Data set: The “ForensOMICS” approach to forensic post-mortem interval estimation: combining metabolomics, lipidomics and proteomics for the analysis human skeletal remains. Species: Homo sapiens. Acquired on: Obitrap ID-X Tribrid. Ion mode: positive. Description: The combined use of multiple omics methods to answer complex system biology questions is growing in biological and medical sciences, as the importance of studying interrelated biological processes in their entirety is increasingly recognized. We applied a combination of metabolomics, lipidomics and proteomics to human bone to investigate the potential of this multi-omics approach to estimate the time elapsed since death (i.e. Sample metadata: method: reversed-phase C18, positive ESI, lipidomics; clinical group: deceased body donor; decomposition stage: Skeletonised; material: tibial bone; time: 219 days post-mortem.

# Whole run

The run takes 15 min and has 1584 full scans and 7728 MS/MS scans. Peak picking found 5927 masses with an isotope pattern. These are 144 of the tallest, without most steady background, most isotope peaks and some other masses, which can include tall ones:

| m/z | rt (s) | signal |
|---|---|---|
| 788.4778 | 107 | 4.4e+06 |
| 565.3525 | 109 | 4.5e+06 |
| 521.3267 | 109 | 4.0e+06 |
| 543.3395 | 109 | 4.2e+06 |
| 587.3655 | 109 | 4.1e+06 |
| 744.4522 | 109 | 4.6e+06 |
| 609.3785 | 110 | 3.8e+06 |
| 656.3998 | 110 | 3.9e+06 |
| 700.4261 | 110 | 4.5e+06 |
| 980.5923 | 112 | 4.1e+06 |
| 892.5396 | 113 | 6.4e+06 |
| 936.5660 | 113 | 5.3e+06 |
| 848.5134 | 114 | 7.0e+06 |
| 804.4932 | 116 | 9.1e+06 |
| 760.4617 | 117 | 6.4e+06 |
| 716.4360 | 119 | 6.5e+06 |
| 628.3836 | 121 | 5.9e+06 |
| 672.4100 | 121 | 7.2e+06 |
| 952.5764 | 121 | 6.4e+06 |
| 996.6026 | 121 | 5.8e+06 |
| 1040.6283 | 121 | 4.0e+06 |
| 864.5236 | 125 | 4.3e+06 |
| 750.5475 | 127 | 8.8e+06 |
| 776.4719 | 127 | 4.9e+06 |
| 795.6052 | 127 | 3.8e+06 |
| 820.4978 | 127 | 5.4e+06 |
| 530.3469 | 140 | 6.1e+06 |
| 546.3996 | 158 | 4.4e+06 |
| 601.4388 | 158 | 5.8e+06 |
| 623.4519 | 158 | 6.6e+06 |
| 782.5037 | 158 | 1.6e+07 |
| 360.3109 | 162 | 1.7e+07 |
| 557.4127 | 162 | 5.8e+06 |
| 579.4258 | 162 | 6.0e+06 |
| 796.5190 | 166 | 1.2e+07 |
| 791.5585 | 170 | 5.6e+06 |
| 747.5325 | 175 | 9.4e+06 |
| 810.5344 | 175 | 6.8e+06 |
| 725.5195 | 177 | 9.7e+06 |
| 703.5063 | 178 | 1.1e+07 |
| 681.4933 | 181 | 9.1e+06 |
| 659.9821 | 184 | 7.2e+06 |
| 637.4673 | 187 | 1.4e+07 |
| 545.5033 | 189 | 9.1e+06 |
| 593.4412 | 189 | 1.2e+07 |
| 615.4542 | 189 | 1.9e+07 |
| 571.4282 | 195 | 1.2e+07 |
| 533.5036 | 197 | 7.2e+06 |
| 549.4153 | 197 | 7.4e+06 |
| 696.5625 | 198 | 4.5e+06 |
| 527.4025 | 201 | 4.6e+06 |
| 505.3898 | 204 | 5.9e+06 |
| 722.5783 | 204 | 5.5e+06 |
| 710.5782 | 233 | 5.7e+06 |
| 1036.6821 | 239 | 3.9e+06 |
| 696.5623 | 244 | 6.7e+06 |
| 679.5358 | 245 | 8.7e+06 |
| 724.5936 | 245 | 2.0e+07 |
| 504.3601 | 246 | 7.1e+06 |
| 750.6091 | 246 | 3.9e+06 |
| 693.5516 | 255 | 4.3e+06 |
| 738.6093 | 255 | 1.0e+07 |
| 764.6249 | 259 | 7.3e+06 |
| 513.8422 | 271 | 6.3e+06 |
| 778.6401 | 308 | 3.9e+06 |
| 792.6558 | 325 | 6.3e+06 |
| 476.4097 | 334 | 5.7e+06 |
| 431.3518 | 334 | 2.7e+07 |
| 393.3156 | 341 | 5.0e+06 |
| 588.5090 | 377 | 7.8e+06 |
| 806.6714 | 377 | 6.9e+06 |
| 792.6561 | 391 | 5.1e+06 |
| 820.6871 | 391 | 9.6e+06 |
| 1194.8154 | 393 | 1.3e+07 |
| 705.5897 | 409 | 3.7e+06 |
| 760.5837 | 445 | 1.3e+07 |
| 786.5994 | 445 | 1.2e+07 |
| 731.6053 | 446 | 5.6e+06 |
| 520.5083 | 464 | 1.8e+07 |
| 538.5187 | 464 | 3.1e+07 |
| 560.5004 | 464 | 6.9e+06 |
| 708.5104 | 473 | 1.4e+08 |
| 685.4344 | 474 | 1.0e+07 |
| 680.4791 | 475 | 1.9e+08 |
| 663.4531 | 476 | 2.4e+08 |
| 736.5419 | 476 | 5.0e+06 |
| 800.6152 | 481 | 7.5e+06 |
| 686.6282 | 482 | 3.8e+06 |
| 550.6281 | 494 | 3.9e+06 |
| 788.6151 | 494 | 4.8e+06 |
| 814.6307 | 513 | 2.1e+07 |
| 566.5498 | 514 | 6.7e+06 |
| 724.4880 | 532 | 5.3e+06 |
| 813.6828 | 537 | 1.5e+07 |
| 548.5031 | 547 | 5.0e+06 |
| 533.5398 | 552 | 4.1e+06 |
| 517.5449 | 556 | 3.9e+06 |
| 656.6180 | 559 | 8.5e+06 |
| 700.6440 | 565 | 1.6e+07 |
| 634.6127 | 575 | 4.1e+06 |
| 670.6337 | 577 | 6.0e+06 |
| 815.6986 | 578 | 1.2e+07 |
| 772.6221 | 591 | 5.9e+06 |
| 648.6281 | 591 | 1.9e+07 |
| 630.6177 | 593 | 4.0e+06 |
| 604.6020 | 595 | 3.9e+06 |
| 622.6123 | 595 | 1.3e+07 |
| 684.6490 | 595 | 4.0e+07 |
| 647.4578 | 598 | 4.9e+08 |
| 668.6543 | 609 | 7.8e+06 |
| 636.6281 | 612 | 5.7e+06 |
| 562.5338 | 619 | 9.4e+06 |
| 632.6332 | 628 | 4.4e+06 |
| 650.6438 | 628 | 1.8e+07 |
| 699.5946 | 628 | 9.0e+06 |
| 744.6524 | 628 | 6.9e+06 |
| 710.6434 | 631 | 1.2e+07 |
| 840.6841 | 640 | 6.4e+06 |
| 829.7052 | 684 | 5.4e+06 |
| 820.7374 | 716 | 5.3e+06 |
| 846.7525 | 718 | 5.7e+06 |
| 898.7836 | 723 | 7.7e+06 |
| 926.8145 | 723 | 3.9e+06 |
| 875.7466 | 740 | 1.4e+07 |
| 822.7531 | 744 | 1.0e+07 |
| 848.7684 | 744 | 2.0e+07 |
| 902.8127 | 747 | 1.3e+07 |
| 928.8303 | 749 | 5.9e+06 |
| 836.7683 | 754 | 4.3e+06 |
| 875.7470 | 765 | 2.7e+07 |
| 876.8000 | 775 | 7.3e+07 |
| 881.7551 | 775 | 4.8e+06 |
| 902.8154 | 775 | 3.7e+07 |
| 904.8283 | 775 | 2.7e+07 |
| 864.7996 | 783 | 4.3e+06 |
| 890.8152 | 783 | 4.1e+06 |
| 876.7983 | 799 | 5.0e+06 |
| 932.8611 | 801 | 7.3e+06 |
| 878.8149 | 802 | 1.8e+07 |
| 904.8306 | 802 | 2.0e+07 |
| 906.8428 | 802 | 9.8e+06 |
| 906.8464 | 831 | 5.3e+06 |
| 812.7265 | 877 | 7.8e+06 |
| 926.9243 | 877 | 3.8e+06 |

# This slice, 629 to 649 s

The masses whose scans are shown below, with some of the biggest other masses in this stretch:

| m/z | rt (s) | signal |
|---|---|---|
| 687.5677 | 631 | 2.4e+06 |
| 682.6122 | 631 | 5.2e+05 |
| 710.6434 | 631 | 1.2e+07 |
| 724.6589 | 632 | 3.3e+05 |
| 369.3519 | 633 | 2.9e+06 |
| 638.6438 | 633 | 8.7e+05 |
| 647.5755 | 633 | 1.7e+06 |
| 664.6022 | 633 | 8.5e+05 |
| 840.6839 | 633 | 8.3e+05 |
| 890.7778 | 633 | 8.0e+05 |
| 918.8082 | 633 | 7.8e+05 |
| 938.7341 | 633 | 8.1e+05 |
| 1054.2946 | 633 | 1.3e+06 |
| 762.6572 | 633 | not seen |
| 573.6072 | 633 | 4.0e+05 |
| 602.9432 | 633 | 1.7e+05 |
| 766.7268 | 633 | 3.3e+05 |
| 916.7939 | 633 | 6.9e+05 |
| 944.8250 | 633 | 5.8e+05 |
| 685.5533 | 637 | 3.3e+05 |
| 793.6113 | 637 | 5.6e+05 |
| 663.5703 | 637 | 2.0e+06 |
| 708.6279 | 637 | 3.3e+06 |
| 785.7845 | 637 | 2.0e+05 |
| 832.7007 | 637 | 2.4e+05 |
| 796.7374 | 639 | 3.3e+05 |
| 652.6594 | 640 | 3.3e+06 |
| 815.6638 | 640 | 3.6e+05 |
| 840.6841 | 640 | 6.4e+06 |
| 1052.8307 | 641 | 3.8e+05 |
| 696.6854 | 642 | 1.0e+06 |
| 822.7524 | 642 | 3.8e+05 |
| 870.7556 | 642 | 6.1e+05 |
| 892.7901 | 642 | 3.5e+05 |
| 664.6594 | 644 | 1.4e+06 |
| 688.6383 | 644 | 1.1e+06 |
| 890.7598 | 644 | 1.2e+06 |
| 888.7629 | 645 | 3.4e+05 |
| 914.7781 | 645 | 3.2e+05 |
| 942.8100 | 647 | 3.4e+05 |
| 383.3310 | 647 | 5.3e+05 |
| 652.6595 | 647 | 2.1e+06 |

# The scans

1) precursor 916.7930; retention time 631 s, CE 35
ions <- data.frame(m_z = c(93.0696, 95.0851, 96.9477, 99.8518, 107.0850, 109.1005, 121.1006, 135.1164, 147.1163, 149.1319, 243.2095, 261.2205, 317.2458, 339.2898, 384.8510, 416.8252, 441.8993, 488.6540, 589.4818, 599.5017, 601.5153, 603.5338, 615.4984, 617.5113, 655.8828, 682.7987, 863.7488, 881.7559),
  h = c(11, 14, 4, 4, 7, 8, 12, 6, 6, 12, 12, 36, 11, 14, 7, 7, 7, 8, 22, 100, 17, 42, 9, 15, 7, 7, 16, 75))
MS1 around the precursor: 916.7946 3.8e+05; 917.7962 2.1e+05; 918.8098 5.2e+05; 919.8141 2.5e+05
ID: Tentative: TG 54:4;O (C57H102O7, [M+NH4]+).
Peak formulas, by exact mass: 121.1006 C9H13+; 135.1164 C10H15+; 149.1319 C11H17+; 243.2095 C18H27+; 261.2205 C18H29O+; 317.2458 C21H33O2+; 339.2898 C24H37N+•; 589.4818 C37H65O5+; 599.5017 C39H67O4+; 601.5153 C39H69O4+; 603.5338 C39H71O4+; 617.5113 C39H69O5+; 863.7488 C57H99O5+ loss of 2 H2O + NH3; 881.7559 C57H101O6+ loss of H2O + NH3

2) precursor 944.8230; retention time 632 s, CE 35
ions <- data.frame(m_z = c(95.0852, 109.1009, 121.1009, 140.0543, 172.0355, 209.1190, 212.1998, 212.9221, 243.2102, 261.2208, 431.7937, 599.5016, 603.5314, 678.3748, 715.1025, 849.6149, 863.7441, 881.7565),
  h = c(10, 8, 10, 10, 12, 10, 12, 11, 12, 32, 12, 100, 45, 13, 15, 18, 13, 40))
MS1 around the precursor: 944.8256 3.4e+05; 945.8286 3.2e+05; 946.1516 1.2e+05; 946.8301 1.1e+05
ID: Likely formula C59H106O7 ([M+NH4]+, ion C59H110NO7+).
Peak formulas, by exact mass: 95.0852 C7H11+; 109.1009 C8H13+; 121.1009 C9H13+; 172.0355 C7H8O5+•; 209.1190 C15H15N+•; 212.1998 C13H26NO+; 243.2102 C18H27+; 261.2208 C18H29O+; 599.5016 C39H67O4+; 603.5314 C39H71O4+; 863.7441 C57H99O5+; 881.7565 C57H101O6+

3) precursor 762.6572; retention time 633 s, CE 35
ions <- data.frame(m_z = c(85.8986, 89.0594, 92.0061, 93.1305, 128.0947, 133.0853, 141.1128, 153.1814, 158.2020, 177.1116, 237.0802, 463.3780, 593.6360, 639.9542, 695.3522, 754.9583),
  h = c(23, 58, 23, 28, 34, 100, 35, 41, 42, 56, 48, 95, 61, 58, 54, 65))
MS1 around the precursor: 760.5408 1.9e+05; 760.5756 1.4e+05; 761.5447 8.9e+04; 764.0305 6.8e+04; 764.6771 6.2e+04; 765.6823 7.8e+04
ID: The ion is C47H88NO6+. This scan alone may not settle the call.

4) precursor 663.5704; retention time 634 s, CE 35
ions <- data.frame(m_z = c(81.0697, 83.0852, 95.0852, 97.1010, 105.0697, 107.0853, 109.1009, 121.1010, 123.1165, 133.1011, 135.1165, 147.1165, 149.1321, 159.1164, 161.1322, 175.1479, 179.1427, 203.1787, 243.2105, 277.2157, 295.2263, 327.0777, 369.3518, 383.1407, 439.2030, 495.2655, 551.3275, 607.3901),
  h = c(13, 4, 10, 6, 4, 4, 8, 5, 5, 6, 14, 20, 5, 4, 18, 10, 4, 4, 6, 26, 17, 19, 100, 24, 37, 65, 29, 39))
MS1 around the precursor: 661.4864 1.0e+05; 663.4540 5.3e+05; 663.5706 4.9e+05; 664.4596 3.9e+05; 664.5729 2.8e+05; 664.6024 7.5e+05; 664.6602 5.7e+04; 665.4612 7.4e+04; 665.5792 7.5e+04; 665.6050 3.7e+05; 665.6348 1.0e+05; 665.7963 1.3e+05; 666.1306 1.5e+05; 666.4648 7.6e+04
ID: Likely formula C45H74O3 ([M+H]+, ion C45H75O3+).
Peak formulas, by exact mass: 81.0697 C6H9+; 95.0852 C7H11+; 97.1010 C7H13+; 105.0697 C8H9+; 107.0853 C8H11+; 109.1009 C8H13+; 121.1010 C9H13+; 123.1165 C9H15+; 135.1165 C10H15+; 147.1165 C11H15+; 149.1321 C11H17+; 159.1164 C12H15+; 161.1322 C12H17+; 175.1479 C13H19+; 203.1787 C15H23+; 243.2105 C18H27+; 277.2157 C18H29O2+; 295.2263 C18H31O3+; 369.3518 C27H45+

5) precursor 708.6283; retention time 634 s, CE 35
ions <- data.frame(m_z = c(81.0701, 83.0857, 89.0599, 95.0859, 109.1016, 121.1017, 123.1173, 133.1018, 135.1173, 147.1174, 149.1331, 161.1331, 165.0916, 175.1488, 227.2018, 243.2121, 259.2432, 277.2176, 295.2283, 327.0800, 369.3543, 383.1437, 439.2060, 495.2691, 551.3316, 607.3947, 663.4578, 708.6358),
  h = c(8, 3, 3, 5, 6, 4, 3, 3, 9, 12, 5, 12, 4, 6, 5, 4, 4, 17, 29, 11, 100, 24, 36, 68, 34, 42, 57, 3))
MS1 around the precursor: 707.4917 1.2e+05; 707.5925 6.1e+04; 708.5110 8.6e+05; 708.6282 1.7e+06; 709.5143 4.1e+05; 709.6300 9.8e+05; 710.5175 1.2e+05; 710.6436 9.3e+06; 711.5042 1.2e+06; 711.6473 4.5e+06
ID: Ion formula probably C47H82NO3+. Some main peaks are unassigned, so the spectrum may be mixed.

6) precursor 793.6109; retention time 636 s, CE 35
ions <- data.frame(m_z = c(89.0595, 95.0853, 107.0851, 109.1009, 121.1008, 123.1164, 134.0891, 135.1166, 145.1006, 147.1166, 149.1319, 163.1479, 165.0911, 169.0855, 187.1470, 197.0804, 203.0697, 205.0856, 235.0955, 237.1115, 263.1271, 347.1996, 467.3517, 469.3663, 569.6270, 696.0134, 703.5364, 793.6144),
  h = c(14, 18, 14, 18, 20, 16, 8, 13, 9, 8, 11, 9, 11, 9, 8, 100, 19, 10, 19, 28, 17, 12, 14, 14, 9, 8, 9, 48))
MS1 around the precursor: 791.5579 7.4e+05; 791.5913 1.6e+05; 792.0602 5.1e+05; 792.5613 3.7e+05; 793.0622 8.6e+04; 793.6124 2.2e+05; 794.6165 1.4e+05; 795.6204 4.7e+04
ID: Fragments with one fitting formula: 165.0911 C10H13O2+, 163.1479 C12H19+, 149.1319 C11H17+, 147.1166 C11H15+, 145.1006 C11H13+, 135.1166 C10H15+, 123.1164 C9H15+, 121.1008 C9H13+, 109.1009 C8H13+, 107.0851 C8H11+, 95.0853 C7H11+, 89.0595 C4H9O2+. No confident formula. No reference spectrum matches.

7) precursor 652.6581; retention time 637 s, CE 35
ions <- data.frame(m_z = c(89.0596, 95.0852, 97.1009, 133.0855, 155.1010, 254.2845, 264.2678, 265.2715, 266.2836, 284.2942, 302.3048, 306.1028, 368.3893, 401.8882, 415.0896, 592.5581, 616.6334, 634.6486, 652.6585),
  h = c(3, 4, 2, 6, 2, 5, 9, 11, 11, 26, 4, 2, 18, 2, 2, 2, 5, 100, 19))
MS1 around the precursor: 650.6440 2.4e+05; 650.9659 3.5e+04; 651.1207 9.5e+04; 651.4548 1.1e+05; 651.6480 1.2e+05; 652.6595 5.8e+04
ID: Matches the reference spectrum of Cer 42:0;O2: C42H85NO3, ion [M+H]+. Compound class: ceramide.
Peak formulas, by exact mass: 95.0852 C7H11+; 97.1009 C7H13+; 266.2836 C18H36N+; 284.2942 C18H38NO+; 302.3048 C18H40NO2+; 634.6486 C42H84NO2+ loss of H2O; 652.6585 precursor

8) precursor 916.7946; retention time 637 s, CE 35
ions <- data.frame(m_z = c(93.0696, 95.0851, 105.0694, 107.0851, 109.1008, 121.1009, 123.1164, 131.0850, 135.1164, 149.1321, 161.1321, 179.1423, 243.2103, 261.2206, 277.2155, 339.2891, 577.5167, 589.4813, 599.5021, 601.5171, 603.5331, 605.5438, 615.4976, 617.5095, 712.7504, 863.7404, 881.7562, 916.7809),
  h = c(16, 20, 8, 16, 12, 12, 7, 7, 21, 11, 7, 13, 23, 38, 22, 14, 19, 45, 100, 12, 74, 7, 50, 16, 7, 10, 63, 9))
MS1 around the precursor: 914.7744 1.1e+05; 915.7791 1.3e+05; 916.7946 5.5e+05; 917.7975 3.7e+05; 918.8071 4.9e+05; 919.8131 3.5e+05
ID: Ion formula probably C57H106NO7+.
Peak formulas, by exact mass: 93.0696 C7H9+; 95.0851 C7H11+; 105.0694 C8H9+; 107.0851 C8H11+; 109.1008 C8H13+; 121.1009 C9H13+; 123.1164 C9H15+; 131.0850 C10H11+; 135.1164 C10H15+; 149.1321 C11H17+; 161.1321 C12H17+; 179.1423 C12H19O+; 243.2103 C18H27+; 261.2206 C18H29O+; 277.2155 C18H29O2+; 339.2891 C21H39O3+; 577.5167 C37H69O4+; 589.4813 C37H65O5+; 599.5021 C39H67O4+; 601.5171 C39H69O4+; 603.5331 C39H71O4+; 615.4976 C39H67O5+; 881.7562 C57H101O6+ loss of H2O + NH3

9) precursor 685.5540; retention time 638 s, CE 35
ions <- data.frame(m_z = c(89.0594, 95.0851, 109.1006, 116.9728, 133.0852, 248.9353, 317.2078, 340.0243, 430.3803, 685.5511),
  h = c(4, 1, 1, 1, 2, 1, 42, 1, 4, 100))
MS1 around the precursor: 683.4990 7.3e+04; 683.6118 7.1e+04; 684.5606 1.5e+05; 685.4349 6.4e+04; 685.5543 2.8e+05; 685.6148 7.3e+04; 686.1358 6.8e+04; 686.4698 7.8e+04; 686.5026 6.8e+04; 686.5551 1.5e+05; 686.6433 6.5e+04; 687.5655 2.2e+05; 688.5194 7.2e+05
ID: Appears at about the same time as scan 4, and together they fit one molecule, C45H74O3, as [M+H]+ there and [M+Na]+ here. The ion is then C45H74NaO3+.
Peak formulas, by exact mass: 317.2078 C18H30NaO3+; 685.5511 precursor

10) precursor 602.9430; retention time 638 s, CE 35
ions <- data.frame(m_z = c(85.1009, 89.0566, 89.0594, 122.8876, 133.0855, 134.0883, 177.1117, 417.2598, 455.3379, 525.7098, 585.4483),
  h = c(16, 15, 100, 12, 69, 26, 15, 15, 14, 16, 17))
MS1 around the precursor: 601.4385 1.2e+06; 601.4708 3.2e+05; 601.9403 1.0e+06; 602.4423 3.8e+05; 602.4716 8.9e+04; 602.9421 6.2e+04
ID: Fragments with one fitting formula: 89.0594 C4H9O2+, 85.1009 C6H13+. Possible markers: 89.0594 (polyethylene glycol unit). No confident formula. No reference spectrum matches. The spectrum may be mixed.

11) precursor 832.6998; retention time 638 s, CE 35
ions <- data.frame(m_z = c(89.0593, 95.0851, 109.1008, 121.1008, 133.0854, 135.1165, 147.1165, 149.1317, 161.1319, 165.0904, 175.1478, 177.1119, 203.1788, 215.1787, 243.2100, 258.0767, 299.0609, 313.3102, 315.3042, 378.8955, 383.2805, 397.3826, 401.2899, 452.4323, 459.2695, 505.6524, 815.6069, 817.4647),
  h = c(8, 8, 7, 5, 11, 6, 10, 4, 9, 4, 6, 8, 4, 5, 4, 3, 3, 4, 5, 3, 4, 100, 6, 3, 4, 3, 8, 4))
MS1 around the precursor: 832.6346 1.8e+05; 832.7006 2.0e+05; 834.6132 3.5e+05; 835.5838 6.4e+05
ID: [M+NH4]+ of C51H90O7; probably Sitoindoside I, CCCCCCCCCCCCCCCC(=O)OCC1OC(OC2CCC3(C)C(=CCC4C3CCC3(C)C(C(C)CCC(CC)C(C)C)CCC43)C2)C(O)C(O)C1O or a near isomer.
Peak formulas, by exact mass: 95.0851 C7H11+; 109.1008 C8H13+; 121.1008 C9H13+; 135.1165 C10H15+; 147.1165 C11H15+; 161.1319 C12H17+; 165.0904 C10H13O2+; 175.1478 C13H19+; 203.1788 C15H23+; 215.1787 C16H23+; 243.2100 C18H27+; 315.3042 C23H39+; 397.3826 C29H49+; 401.2899 C22H41O6+
Candidates for C51H90O7 [M+NH4]+, with the chance of each: Sitoindoside I, CCCCCCCCCCCCCCCC(=O)OCC1OC(OC2CCC3(C)C(=CCC4C3CCC3(C)C(C(C)CCC(CC)C(C)C)CCC43)C2)C(O)C(O)C1O, p=36%; CCCCCCCCCCCCCCCC(=O)OC1C(OC2CCC3(C)C(=CCC4C3CCC3(C)C(C(C)CCC(CC)C(C)C)CCC43)C2)OC(CO)C(O)C1O, p=3%; not listed, p=61%

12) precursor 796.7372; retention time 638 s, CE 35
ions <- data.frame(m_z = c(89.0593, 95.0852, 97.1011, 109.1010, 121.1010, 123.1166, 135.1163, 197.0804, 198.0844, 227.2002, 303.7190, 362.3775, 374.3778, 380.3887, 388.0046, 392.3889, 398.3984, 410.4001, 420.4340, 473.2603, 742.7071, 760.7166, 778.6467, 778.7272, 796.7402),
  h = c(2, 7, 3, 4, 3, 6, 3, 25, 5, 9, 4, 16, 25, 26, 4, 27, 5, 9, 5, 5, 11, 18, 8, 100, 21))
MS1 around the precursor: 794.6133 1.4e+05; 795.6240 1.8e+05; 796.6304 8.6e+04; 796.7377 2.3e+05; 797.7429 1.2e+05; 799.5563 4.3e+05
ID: A weak lead: Cer 49:1;O5, C49H97NO6, [M+H]+.
Peak formulas, by exact mass: 95.0852 C7H11+; 123.1166 C9H15+; 197.0804 C10H13O4+; 227.2002 C14H27O2+; 362.3775 C25H48N+; 374.3778 C26H48N+; 380.3887 C25H50NO+; 392.3889 C26H50NO+; 398.3984 C25H52NO2+; 742.7071 C49H92NO3+ loss of 3 H2O; 760.7166 C49H94NO4+ loss of 2 H2O; 778.7272 C49H96NO5+ loss of H2O; 796.7402 precursor

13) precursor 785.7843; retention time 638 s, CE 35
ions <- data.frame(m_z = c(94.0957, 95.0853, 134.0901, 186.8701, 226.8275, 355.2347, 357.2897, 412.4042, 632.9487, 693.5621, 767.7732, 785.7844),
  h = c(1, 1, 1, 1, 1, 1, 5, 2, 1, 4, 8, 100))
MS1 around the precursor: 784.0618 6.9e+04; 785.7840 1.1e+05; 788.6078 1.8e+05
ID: Mass differences fit H2O to 767.7732. Fragments with one fitting formula: 95.0853 C7H11+. No confident formula. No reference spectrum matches.

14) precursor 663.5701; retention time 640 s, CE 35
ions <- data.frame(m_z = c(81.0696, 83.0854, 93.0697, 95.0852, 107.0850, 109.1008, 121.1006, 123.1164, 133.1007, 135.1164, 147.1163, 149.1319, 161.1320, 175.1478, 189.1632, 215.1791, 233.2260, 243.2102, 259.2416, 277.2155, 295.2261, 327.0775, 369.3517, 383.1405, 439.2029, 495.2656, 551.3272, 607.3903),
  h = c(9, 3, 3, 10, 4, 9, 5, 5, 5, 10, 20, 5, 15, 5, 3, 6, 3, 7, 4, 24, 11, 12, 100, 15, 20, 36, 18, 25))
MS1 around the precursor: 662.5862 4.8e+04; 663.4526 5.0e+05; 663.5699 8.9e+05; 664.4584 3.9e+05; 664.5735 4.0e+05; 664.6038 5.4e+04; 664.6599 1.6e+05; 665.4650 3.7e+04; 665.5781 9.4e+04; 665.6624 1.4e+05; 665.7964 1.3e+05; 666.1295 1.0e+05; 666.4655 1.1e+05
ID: Likely formula C45H74O3 ([M+H]+, ion C45H75O3+).
Peak formulas, by exact mass: 81.0696 C6H9+; 95.0852 C7H11+; 107.0850 C8H11+; 109.1008 C8H13+; 121.1006 C9H13+; 123.1164 C9H15+; 135.1164 C10H15+; 147.1163 C11H15+; 149.1319 C11H17+; 161.1320 C12H17+; 175.1478 C13H19+; 215.1791 C16H23+; 243.2102 C18H27+; 277.2155 C18H29O2+; 295.2261 C18H31O3+; 369.3517 C27H45+

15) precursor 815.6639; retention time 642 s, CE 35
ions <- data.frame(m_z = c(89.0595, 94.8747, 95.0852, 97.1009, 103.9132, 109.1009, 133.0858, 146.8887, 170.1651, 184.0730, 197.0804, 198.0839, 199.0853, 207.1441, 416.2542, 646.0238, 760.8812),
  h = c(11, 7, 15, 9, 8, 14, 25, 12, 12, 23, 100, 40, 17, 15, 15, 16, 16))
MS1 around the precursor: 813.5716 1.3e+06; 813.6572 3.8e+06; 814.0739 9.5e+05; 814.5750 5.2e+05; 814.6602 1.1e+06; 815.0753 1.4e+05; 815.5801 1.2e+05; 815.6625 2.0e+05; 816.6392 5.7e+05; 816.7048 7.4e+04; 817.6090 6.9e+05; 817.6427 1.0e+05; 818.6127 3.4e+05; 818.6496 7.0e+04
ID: Fragments with one fitting formula: 109.1009 C8H13+, 97.1009 C7H13+, 95.0852 C7H11+, 89.0595 C4H9O2+. No confident formula. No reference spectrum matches. The spectrum may be mixed.

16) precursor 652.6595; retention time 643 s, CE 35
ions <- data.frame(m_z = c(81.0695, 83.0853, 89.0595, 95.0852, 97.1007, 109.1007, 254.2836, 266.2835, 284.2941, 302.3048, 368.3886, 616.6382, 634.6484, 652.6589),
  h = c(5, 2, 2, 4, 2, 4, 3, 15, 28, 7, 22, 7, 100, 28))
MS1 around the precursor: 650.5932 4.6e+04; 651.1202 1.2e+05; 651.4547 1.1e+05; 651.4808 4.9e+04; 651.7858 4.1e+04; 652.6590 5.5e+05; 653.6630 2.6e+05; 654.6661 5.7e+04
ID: Lipid Cer 42:0;O2 (C42H85NO3, [M+H]+), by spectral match. Class: ceramide.
Peak formulas, by exact mass: 95.0852 C7H11+; 97.1007 C7H13+; 109.1007 C8H13+; 254.2836 C17H36N+; 266.2835 C18H36N+; 284.2941 C18H38NO+; 302.3048 C18H40NO2+; 368.3886 C24H50NO+; 616.6382 C42H82NO+ loss of 2 H2O; 634.6484 C42H84NO2+ loss of H2O; 652.6589 precursor

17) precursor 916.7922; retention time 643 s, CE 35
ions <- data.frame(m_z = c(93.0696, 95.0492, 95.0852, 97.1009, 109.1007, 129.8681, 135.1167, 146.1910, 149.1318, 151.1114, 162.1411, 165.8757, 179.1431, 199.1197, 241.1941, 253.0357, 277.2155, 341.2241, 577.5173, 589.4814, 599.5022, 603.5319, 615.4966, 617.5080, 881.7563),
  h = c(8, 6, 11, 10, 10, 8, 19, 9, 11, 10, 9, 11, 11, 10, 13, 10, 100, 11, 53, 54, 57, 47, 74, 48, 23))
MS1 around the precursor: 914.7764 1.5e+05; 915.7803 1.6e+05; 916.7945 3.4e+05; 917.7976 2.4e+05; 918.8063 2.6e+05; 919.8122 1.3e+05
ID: Ion formula probably C57H106NO7+.
Peak formulas, by exact mass: 93.0696 C7H9+; 95.0492 C6H7O+; 95.0852 C7H11+; 97.1009 C7H13+; 109.1007 C8H13+; 135.1167 C10H15+; 149.1318 C11H17+; 151.1114 C10H15O+; 179.1431 C12H19O+; 241.1941 C18H25+; 277.2155 C18H29O2+; 341.2241 C26H29+; 577.5173 C37H69O4+; 589.4814 C37H65O5+; 599.5022 C39H67O4+; 603.5319 C39H71O4+; 615.4966 C39H67O5+; 881.7563 C57H101O6+ loss of H2O + NH3

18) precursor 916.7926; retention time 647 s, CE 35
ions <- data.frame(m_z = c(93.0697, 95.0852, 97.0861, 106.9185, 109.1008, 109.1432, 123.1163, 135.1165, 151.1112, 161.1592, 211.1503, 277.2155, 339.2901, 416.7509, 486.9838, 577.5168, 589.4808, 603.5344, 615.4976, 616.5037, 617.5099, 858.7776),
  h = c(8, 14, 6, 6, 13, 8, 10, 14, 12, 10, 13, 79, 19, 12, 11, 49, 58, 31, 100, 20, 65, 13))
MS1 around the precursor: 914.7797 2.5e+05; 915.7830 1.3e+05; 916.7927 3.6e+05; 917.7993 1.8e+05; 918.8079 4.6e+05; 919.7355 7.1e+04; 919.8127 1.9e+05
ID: Ion formula probably C57H106NO7+.
Peak formulas, by exact mass: 93.0697 C7H9+; 95.0852 C7H11+; 109.1008 C8H13+; 123.1163 C9H15+; 135.1165 C10H15+; 151.1112 C10H15O+; 277.2155 C18H29O2+; 339.2901 C24H37N+•; 577.5168 C37H69O4+; 589.4808 C37H65O5+; 603.5344 C39H71O4+; 615.4976 C39H67O5+; 617.5099 C39H69O5+

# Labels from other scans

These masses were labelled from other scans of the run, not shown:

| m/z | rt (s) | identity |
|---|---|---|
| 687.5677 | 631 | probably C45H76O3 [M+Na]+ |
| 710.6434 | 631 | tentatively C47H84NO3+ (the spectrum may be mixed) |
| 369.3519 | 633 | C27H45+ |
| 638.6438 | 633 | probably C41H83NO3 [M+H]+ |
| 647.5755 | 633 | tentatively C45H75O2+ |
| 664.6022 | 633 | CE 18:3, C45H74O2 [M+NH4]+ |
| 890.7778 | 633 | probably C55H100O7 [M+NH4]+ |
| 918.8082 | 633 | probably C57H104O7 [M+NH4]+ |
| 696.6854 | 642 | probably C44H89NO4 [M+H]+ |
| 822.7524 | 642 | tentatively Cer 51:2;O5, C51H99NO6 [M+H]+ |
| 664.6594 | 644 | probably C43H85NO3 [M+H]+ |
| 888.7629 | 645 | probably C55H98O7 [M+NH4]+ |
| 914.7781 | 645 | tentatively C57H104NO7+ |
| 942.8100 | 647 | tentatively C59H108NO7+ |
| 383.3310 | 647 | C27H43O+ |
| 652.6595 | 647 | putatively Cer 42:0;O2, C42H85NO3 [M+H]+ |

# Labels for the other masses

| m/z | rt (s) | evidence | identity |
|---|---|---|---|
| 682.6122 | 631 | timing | probably [M+NH4]+ of the molecule that gives 687.5677 (C45H76O3) |
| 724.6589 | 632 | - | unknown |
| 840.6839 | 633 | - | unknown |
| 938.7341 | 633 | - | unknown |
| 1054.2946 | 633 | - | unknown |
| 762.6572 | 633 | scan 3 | probably C47H88NO6+ (not in the survey scan, so doubtful) |
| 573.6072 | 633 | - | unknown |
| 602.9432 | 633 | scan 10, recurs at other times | unknown (perhaps background, or a peak's tail) |
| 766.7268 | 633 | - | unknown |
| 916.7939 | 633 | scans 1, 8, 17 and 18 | tentatively TG 54:4;O or an isomer, C57H102O7 [M+NH4]+ |
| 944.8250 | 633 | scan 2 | probably C59H106O7 [M+NH4]+ |
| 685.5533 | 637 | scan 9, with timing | probably [M+Na]+ of the molecule that gives 663.5703 (C45H74O3) |
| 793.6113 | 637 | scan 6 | unknown |
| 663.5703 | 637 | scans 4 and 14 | probably C45H74O3 [M+H]+ |
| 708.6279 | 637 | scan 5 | tentatively C47H82NO3+ (the spectrum may be mixed) |
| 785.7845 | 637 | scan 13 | unknown |
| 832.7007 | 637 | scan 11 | likely Sitoindoside I or an isomer, C51H90O7 [M+NH4]+ |
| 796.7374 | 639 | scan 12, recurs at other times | tentatively Cer 49:1;O5, C49H97NO6 [M+H]+ (perhaps background, or a peak's tail) |
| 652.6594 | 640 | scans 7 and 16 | putatively Cer 42:0;O2, C42H85NO3 [M+H]+ |
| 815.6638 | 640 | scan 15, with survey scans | probably an isotope peak of 812.6537 |
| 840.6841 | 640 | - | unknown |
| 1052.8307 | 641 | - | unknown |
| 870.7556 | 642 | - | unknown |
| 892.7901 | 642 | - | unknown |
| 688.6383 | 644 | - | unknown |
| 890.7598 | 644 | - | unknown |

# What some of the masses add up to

- At 631 s, 2 masses probably come from one molecule, C45H76O3: 687.5677 [M+Na]+ and 682.6122 [M+NH4]+.
- At 637 s, 2 masses probably come from one molecule, C45H74O3: 663.5703 [M+H]+ and 685.5533 [M+Na]+.